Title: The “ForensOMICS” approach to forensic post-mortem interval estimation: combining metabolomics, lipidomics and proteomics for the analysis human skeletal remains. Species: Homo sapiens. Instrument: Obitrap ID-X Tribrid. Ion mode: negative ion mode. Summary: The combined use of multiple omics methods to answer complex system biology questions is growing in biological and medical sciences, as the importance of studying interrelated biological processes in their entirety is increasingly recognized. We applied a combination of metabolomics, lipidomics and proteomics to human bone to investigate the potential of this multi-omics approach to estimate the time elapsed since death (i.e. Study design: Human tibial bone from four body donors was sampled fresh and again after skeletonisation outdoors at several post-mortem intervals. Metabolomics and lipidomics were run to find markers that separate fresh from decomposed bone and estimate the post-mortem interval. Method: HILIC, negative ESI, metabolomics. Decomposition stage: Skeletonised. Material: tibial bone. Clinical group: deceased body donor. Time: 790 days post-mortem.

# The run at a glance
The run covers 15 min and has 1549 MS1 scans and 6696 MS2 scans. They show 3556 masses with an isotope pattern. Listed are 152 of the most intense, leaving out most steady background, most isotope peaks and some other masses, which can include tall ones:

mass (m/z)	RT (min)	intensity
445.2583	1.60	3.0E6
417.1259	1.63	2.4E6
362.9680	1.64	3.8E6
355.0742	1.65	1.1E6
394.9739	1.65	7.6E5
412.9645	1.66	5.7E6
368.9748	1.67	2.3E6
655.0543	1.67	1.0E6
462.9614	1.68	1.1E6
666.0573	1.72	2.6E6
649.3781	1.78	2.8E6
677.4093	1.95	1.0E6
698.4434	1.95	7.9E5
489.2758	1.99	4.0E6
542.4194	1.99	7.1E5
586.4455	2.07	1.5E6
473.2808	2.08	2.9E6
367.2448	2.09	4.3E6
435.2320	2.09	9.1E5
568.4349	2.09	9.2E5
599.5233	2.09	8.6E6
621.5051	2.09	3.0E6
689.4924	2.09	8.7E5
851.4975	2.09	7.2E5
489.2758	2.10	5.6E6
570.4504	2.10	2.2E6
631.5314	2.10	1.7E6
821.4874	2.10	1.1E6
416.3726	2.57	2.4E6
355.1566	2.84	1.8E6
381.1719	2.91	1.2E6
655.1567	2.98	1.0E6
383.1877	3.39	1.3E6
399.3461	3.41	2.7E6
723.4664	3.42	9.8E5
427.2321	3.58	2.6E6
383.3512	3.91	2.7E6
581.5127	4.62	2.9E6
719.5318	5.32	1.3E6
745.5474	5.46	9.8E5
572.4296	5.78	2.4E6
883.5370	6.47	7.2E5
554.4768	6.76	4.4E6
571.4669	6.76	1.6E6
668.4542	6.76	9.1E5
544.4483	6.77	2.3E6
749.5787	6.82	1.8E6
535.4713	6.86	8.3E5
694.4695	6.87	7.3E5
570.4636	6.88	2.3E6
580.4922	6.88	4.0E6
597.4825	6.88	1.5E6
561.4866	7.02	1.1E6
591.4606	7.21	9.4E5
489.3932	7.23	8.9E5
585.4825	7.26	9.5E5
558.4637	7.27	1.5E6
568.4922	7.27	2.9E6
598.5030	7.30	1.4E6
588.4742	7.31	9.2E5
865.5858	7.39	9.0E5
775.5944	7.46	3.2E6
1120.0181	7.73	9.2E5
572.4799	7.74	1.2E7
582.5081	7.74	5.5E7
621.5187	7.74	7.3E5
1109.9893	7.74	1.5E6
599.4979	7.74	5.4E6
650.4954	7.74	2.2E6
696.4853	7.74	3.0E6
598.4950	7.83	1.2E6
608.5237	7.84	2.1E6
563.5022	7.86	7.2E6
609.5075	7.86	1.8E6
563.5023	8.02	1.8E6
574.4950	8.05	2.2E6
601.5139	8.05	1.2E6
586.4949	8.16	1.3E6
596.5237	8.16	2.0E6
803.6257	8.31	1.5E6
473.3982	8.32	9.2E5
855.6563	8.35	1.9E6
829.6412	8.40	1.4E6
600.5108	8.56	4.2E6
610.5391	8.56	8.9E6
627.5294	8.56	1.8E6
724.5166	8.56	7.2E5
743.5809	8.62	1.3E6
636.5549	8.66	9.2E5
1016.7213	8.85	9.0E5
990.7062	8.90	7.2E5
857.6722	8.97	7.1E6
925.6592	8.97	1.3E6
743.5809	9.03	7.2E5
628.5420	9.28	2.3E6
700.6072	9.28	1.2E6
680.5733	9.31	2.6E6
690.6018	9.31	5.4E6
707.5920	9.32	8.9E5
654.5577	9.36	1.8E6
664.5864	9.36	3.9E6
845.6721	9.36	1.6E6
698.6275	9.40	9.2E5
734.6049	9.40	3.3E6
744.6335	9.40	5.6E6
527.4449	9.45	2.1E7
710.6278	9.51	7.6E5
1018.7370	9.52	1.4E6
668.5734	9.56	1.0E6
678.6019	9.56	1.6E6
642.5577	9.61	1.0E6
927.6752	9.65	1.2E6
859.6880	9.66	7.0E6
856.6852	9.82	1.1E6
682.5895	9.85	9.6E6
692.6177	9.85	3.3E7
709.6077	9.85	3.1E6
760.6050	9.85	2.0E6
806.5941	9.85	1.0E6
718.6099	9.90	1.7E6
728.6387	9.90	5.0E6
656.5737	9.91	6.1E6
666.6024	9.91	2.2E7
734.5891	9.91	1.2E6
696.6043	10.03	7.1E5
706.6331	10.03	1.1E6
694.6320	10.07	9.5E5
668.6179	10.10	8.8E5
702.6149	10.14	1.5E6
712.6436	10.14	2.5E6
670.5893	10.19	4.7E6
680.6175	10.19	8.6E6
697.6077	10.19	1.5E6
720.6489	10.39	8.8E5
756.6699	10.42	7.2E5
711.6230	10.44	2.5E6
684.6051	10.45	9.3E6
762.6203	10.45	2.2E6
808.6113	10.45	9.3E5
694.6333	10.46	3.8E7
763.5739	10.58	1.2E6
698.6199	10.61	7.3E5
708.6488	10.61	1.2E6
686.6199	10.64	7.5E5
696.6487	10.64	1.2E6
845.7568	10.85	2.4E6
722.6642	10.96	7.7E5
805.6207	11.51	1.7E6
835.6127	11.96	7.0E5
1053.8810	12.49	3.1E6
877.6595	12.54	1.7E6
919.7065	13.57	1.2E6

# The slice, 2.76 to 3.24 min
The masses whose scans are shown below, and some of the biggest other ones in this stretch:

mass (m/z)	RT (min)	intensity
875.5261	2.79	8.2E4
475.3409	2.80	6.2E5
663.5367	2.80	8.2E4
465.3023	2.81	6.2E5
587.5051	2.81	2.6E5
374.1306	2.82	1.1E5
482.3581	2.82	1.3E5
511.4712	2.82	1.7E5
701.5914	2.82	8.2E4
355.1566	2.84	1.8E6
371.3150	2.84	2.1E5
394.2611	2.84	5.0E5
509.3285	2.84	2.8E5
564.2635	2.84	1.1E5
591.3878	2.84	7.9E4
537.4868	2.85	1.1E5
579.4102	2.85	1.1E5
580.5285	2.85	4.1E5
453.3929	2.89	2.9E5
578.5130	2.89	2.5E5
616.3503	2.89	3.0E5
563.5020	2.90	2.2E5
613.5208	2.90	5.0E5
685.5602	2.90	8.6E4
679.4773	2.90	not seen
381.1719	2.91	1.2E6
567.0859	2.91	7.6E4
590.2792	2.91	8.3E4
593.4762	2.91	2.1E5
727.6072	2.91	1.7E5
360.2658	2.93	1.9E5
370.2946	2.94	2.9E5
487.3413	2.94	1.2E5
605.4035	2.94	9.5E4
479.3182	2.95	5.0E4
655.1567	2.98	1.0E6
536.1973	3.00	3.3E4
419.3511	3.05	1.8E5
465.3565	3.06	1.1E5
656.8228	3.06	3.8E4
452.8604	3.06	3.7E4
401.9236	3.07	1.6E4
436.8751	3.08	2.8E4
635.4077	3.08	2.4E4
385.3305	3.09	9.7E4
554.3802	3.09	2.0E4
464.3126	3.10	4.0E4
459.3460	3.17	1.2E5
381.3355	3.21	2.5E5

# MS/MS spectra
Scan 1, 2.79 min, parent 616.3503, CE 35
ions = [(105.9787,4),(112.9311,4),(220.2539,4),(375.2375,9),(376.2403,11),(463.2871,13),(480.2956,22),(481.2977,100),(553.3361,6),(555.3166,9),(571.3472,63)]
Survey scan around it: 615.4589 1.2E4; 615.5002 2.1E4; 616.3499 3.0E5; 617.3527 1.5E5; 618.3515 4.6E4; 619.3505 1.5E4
Tentative formulas, best first: C34H50NO9- 0.12.

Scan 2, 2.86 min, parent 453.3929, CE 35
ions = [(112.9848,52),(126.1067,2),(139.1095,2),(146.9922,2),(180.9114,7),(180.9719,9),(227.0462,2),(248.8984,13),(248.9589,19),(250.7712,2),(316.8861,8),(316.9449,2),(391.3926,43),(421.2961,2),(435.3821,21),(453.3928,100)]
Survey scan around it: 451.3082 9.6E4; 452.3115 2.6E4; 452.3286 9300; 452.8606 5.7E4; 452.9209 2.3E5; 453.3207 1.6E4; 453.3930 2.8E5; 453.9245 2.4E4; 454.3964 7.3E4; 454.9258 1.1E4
Likely formula C28H54O4 ([M-H]-, ion C28H53O4-). The spectrum may be mixed.

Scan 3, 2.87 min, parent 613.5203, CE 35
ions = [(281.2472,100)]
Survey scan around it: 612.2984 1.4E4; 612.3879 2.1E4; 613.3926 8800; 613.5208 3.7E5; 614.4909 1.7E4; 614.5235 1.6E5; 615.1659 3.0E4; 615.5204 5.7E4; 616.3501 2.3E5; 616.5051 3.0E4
Best ion formula, uncertain: C40H69O4-.
Fragment ions:
- 281.2472 C18H33O2-

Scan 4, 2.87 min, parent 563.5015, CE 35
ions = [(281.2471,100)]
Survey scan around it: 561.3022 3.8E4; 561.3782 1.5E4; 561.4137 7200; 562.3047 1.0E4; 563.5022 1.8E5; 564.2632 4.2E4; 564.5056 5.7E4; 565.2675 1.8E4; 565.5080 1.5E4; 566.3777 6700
Best ion formula, uncertain: C36H67O4-.
Fragment ions:
- 281.2471 C18H33O2-

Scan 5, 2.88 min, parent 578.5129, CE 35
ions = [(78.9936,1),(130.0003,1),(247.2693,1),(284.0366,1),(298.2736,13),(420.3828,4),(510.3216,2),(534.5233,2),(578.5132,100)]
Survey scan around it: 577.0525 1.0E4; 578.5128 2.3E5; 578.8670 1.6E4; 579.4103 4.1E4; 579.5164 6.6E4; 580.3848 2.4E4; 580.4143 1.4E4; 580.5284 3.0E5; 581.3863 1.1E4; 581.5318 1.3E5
A weak lead: Cer 36:2;O3, C36H69NO4, [M-H]-.
Fragment ions:
- 578.5132 C36H68NO4- precursor
- 534.5233 C35H68NO2-
- 420.3828 C27H50NO2-
- 298.2736 C18H36NO2-

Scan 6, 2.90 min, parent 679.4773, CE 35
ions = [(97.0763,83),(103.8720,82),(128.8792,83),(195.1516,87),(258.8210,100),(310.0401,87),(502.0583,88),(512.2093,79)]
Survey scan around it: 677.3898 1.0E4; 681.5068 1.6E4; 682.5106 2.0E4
Composition C39H67O9-; not identified further. This scan alone may not settle the call. Some main peaks are unassigned, so the spectrum may be mixed.

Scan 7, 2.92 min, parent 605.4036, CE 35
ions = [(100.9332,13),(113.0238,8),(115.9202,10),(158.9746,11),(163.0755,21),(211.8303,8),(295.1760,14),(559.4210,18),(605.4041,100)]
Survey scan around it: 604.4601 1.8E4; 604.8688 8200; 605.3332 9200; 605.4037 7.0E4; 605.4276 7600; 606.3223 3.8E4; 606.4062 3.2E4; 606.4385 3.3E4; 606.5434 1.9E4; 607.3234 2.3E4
Best ion formula, uncertain: C35H57O8-. This scan alone may not settle the call.

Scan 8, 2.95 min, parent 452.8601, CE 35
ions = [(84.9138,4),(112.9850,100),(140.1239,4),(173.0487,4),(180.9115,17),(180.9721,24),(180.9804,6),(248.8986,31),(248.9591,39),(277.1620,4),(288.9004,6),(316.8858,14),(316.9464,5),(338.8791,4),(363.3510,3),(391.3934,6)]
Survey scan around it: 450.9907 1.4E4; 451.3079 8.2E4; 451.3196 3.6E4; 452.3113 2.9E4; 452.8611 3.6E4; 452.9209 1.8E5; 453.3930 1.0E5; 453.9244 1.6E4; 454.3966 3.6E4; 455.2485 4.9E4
Likely inorganic or metal-containing ion. The spectrum may be mixed.

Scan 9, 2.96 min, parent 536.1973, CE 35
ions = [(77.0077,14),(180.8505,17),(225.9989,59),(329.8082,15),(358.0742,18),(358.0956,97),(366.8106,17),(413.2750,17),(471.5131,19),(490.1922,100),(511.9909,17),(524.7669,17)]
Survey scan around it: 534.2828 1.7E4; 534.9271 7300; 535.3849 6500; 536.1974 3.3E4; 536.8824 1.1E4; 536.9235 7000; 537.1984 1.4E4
Losses from the precursor: CH2O2 to 490.1922. Tentative formulas, best first: C22H34NO14- 0.69. Under C22H34NO14-: peaks explained: 490.1922 C21H32NO12-, 358.0956 C11H20NO12-.

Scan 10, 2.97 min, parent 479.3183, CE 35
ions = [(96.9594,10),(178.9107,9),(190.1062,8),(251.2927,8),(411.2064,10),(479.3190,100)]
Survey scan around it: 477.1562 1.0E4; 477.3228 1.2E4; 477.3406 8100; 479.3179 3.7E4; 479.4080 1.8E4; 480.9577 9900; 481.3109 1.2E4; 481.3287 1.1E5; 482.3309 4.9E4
Best ion formula, uncertain: C28H45O6-. The selected precursor is its M+2 isotope peak.

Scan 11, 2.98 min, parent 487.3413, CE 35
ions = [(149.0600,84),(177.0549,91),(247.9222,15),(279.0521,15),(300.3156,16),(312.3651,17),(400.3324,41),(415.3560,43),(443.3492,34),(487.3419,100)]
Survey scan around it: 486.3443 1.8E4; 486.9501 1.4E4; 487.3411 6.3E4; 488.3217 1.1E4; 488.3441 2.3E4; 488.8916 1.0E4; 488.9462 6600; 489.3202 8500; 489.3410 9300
Likely formula C30H48O5 ([M-H]-, ion C30H47O5-).
Fragment ions:
- 487.3419 C30H47O5- precursor
- 443.3492 C29H47O3-
- 415.3560 C28H47O2-
- 177.0549 C10H9O3-
- 149.0600 C9H9O2-

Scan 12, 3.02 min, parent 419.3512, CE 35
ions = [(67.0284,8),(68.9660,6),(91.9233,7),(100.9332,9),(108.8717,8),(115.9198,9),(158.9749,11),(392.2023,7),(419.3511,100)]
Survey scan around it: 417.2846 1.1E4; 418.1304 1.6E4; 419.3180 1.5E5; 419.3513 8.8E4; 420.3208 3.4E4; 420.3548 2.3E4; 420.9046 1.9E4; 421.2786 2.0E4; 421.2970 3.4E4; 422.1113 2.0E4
Composition C27H47O3-; not identified further. This scan alone may not settle the call. The spectrum may be mixed.

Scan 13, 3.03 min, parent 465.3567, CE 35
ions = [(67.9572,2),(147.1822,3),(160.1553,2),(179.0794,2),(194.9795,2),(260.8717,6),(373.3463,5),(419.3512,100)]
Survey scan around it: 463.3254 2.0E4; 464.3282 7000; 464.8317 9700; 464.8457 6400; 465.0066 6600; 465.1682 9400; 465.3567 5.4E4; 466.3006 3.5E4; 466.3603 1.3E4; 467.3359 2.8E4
Best ion formula, uncertain: C28H49O5-. Likely class: Steroids and steroid derivatives.
Fragment ions:
- 419.3512 C27H47O3-
- 373.3463 C26H45O-

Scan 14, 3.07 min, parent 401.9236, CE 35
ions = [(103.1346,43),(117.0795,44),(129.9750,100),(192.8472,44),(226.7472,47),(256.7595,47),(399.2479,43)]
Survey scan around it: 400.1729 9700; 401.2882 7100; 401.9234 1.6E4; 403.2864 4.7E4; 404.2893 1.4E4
Likely inorganic or metal-containing ion.

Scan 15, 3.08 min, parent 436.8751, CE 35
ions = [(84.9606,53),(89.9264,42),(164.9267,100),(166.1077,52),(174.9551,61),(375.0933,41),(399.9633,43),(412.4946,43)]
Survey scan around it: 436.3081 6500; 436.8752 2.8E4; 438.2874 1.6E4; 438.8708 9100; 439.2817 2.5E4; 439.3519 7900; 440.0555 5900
Likely inorganic or metal-containing ion.

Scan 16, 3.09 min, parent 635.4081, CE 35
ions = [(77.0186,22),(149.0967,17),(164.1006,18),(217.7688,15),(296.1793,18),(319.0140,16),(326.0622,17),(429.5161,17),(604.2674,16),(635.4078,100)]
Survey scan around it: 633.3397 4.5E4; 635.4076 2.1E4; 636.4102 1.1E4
Composition C43H55O4-; not identified further. This scan alone may not settle the call.

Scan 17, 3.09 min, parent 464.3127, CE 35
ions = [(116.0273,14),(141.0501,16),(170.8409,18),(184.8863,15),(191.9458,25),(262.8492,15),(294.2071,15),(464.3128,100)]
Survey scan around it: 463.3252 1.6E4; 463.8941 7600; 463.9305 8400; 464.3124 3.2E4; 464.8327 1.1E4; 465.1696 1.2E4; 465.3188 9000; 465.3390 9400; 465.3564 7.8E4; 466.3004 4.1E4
Best ion formula, uncertain: C23H47NO6P-. This scan alone may not settle the call.

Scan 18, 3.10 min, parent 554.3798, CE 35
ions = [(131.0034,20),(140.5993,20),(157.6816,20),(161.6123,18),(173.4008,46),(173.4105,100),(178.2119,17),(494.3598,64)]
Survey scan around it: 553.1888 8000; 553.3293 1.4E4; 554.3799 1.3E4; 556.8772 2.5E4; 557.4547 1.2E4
Composition C27H57NO8P-; not identified further. This scan alone may not settle the call. Some main peaks are unassigned, so the spectrum may be mixed.

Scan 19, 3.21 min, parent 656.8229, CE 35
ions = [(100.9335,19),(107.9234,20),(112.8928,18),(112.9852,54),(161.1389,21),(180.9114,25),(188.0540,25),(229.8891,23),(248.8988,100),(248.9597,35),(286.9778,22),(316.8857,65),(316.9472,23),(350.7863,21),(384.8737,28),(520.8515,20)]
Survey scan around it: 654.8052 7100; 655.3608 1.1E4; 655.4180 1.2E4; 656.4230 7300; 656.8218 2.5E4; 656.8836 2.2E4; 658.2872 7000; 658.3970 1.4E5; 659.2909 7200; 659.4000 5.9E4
Likely inorganic or metal-containing ion. The spectrum may be mixed.

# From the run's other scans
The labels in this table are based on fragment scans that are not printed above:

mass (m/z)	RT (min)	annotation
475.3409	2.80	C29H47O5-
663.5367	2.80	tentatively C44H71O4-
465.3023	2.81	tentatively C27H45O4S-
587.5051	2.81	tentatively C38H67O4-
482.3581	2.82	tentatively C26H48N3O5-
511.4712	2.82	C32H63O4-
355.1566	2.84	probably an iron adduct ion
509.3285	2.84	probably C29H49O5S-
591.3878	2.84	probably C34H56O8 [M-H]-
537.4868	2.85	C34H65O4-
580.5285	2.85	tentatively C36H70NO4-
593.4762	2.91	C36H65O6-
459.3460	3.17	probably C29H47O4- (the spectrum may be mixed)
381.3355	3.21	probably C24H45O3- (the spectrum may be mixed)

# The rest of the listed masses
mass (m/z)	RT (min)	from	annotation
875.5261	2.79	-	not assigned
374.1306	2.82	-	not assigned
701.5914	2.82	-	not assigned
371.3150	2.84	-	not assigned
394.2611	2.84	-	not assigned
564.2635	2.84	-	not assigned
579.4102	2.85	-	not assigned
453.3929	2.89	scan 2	probably C28H54O4 [M-H]- (the spectrum may be mixed)
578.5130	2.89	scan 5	tentatively Cer 36:2;O3, C36H69NO4 [M-H]-
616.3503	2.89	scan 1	not assigned
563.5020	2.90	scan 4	tentatively C36H67O4-
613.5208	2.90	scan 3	tentatively C40H69O4-
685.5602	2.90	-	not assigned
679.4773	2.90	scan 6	probably C39H67O9- (the spectrum may be mixed) (not in the survey scan, so doubtful)
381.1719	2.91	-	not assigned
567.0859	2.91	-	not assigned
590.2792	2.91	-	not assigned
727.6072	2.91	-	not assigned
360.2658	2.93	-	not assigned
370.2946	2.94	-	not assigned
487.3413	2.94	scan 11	probably C30H48O5 [M-H]-
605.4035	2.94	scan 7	tentatively C35H57O8-
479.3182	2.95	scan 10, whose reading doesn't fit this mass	not assigned
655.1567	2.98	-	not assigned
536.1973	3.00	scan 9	not assigned
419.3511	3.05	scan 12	probably C27H47O3- (the spectrum may be mixed)
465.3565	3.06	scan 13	tentatively C28H49O5-
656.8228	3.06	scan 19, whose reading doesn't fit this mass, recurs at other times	not assigned (perhaps background, or a peak's tail)
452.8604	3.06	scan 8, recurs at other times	probably an inorganic or metal-containing ion (perhaps background, or a peak's tail)
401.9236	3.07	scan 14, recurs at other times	probably an inorganic or metal-containing ion (perhaps background, or a peak's tail)
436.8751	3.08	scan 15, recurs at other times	probably an inorganic or metal-containing ion (perhaps background, or a peak's tail)
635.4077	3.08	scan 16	probably C43H55O4-
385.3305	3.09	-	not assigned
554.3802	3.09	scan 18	probably C27H57NO8P- (the spectrum may be mixed)
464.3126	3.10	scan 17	tentatively C23H47NO6P-